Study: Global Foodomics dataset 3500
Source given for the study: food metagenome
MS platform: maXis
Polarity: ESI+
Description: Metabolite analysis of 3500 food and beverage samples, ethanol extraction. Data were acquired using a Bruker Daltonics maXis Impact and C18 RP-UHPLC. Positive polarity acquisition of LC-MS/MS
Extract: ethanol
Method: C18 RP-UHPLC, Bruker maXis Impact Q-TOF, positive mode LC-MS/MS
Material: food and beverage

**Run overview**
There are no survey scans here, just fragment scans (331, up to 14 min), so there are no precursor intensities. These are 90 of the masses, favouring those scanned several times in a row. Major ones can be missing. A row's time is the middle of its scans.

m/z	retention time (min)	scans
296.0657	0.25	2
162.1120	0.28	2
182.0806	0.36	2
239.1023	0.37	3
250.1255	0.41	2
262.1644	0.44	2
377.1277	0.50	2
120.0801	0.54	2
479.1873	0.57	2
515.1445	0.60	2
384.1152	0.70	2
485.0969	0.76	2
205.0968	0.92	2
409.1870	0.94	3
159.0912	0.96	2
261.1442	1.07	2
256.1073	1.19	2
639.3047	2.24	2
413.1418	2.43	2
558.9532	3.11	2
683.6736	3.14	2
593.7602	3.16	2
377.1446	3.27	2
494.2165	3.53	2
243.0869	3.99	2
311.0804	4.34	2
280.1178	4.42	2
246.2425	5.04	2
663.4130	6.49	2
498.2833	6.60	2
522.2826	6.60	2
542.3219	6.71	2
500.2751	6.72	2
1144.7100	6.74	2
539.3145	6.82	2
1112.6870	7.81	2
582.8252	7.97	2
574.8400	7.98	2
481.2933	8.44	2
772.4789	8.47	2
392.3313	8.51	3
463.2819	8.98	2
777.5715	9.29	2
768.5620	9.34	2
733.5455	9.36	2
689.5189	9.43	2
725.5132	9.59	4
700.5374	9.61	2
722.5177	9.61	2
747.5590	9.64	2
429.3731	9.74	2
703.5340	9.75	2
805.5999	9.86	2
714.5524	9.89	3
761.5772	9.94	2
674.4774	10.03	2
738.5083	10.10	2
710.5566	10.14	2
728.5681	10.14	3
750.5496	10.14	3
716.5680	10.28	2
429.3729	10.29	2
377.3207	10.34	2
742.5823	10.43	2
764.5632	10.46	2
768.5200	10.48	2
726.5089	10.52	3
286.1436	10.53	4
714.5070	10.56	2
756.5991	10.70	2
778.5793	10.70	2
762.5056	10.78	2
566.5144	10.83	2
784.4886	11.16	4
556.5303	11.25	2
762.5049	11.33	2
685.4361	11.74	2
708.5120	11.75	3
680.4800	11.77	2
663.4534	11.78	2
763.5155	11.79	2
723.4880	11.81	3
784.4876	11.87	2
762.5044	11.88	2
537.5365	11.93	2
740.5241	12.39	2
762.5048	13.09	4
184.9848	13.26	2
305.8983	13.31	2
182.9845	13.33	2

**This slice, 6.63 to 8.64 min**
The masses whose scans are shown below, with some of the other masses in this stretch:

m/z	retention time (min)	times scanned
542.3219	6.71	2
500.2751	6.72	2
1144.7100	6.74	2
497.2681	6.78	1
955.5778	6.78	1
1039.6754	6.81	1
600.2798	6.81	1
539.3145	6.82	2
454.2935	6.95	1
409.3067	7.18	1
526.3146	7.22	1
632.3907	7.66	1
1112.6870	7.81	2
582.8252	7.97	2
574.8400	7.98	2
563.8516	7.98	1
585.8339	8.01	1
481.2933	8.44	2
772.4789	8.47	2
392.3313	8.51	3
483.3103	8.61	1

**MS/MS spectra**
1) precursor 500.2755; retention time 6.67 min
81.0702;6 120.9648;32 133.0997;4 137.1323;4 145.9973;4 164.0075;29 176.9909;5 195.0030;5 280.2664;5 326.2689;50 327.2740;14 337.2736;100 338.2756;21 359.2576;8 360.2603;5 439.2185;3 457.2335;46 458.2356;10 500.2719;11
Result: Likely the lipid LPE 18:2 (C23H44NO7P, [M+Na]+). Confidence 0.89.
Peak assignments:
81.0702 = C6H9+
133.0997 = C10H13+
137.1323 = C10H17+
145.9973 = C2H6NNaO3P+
164.0075 = C2H8NNaO4P+
176.9909 = C3H7NaO5P+
326.2689 = C19H36NO3+
337.2736 = C21H37O3+
360.2603 = C17H40NNaO3P+
457.2335 = C21H39NaO7P+
500.2719 = C23H44NNaO7P+ (precursor)

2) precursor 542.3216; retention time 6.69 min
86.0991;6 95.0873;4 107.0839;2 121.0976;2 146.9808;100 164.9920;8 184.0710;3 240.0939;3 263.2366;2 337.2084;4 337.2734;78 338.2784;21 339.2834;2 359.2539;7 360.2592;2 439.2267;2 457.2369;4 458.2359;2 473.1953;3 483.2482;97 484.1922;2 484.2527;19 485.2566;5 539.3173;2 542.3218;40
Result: Likely formula C26H50NO7P ([M+Na]+, ion C26H50NNaO7P+). Confidence 1.00.
Peak assignments:
146.9808 = C2H5NaO4P+
164.9920 = C2H7NaO5P+
337.2734 = C21H37O3+
483.2482 = C23H41NaO7P+
542.3218 = C26H50NNaO7P+ (precursor)

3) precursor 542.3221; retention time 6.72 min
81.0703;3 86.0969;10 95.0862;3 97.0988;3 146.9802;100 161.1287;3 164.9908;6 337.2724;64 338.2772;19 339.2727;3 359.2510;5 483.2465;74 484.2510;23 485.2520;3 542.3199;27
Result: Likely formula C26H50NO7P ([M+Na]+, ion C26H50NNaO7P+). Confidence 1.00. Class: Glycerophospholipids.
Peak assignments:
86.0969 = C5H12N+
146.9802 = C2H5NaO4P+
164.9908 = C2H7NaO5P+
483.2465 = C23H41NaO7P+
542.3199 = C26H50NNaO7P+ (precursor)

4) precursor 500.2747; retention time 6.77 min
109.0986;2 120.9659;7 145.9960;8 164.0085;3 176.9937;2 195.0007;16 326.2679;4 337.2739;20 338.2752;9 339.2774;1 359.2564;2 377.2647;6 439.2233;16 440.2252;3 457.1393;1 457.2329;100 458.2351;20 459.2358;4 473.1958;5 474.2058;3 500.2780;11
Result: Likely formula C23H44NO7P ([M+Na]+, ion C23H44NNaO7P+). Confidence 1.00. Class: Glycerophospholipids.
Peak assignments:
145.9960 = C2H6NNaO3P+
195.0007 = C3H9NaO6P+
337.2739 = C21H37O3+
377.2647 = C21H38NaO4+
439.2233 = C21H37NaO6P+
457.2329 = C21H39NaO7P+
500.2780 = C23H44NNaO7P+ (precursor)

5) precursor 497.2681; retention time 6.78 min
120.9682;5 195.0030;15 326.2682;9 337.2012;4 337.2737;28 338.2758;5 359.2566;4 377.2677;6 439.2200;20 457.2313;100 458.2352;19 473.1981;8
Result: Best ion formula, uncertain: C24H43NaO7P+. This ion alone may not settle the call. Confidence 0.65.
Peak assignments:
120.9682 = C2H2O4P+
337.2737 = C21H37O3+

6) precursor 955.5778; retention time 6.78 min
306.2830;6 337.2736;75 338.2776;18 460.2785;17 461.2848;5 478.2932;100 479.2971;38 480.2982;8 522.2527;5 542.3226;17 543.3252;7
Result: Comes out with scan 1, and together they fit one molecule, C23H44NO7P, as [M+Na]+ there and [2M+H]+ here. So this ion is probably C46H89N2O14P2+.
Peak assignments:
542.3226 = C28H49NO7P+

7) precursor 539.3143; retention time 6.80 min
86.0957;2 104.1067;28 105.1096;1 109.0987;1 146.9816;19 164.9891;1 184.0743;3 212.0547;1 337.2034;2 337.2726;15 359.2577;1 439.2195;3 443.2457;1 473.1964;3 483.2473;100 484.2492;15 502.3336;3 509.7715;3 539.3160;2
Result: Losses from the precursor: C4H8 to 483.2473. Low-mass fragments fit 104.1067 C5H14NO+. Commonly read as 104.1067 (choline), though other structures fit.

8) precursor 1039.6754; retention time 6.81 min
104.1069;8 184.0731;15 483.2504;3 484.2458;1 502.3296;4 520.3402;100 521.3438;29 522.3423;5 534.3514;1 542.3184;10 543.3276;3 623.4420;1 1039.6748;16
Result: Best ion formula, uncertain: C52H101N2O14P2+. Some main peaks are unassigned, so the spectrum may be mixed.

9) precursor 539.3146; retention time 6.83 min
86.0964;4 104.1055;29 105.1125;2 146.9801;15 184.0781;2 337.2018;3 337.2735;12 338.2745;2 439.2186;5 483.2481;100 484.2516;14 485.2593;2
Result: Losses from the precursor: C4H8 to 483.2481. Low-mass fragments fit 104.1055 C5H14NO+. Commonly read as 104.1055 (choline), though other structures fit.

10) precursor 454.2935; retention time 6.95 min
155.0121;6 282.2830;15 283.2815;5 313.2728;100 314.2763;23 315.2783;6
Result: Level 3: LPE 16:0 | C21H44NO7P | [M+H]+.
Peak assignments:
313.2728 = C19H37O3+

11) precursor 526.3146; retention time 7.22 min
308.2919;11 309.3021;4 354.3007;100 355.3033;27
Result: Best ion formula, uncertain: C24H49NO9P+. Confidence 0.90.
Peak assignments:
308.2919 = C20H38NO+
354.3007 = C21H40NO3+

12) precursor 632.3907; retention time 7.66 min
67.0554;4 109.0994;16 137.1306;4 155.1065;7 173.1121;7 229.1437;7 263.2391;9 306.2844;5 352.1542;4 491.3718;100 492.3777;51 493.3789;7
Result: Best ion formula, uncertain: C32H59NO9P+.
Peak assignments:
109.0994 = C8H13+
137.1306 = C10H17+
155.1065 = C9H15O2+
229.1437 = C12H21O4+
491.3718 = C30H51O5+
492.3777 = C26H55NO5P+

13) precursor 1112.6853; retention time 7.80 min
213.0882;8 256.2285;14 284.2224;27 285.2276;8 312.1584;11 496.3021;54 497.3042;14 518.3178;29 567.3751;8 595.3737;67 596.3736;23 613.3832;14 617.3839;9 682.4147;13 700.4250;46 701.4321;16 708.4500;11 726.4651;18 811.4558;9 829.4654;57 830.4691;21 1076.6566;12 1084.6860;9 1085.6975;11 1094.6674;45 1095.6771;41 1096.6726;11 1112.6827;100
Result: Losses from the precursor: H2O to 1094.6674, CO to 1084.6860, 2 H2O to 1076.6566.

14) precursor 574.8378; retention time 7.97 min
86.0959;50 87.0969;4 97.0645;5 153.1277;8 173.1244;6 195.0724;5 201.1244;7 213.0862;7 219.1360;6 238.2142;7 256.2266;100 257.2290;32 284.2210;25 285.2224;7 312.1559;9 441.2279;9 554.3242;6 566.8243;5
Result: Low-mass fragments fit 153.1277 C10H17O+, 86.0959 C5H12N+. Commonly read as 86.0959 (leucine or isoleucine immonium), though other structures fit.

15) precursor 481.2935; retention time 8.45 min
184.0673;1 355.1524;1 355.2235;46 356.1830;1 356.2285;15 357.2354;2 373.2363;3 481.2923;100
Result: Likely formula C28H42O5 ([M+Na]+, ion C28H42NaO5+). Confidence 0.79.

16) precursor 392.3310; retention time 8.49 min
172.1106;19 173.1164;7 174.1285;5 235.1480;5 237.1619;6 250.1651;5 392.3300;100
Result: Best ion formula, uncertain: C28H42N+. Confidence 0.50.
Peak assignments:
172.1106 = C12H14N+
174.1285 = C12H16N+
235.1480 = C18H19+
237.1619 = C18H21+
392.3300 = C28H42N+ (precursor)

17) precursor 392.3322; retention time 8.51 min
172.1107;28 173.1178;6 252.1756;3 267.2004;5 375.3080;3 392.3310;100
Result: Best ion formula, uncertain: C28H42N+. This scan alone may not settle the call. Confidence 0.79.
Peak assignments:
172.1107 = C12H14N+
252.1756 = C18H22N+
392.3310 = C28H42N+ (precursor)

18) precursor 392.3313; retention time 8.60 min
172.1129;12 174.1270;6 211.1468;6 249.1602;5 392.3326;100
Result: Best ion formula, uncertain: C28H42N+. Confidence 0.83.
Structure candidates for C28H41N [M+H]+, most likely first:
7% CCCCCC1CCC2CC(C3CCC(c4ccc(C#N)cc4)CC3)CCC2C1
5% C=CC=CC(=CC)C(=CCCCCCCC(C)C1CCCC1)c1cccnc1C
88% something else
Peak assignments:
172.1129 = C12H14N+
174.1270 = C12H16N+
211.1468 = C16H19+
249.1602 = C19H21+
392.3326 = C28H42N+ (precursor)

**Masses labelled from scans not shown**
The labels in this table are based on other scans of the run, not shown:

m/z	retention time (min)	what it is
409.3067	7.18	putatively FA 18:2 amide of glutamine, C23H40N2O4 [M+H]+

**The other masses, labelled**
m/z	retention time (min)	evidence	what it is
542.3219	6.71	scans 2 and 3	probably C26H50NO7P [M+Na]+
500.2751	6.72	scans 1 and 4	likely LPE 18:2, C23H44NO7P [M+Na]+
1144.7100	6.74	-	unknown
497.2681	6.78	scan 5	tentatively C24H43NaO7P+
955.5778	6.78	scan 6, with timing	probably [2M+H]+ of the molecule that gives 500.2751 (likely LPE 18:2)
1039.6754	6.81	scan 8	tentatively C52H101N2O14P2+ (the spectrum may be mixed)
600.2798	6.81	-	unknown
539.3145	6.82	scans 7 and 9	unknown
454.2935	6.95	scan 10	LPE 16:0, C21H44NO7P [M+H]+
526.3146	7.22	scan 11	tentatively C24H49NO9P+
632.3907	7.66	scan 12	tentatively C32H59NO9P+
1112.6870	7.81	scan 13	unknown
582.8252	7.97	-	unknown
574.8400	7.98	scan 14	unknown
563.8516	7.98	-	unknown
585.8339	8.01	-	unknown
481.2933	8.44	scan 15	probably C28H42O5 [M+Na]+
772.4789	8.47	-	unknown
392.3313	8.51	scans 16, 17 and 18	tentatively C28H42N+
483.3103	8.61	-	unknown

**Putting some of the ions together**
- At 6.72 min, 2 masses probably come from one molecule, likely LPE 18:2 (C23H44NO7P): 500.2751 [M+Na]+ and 955.5778 [2M+H]+.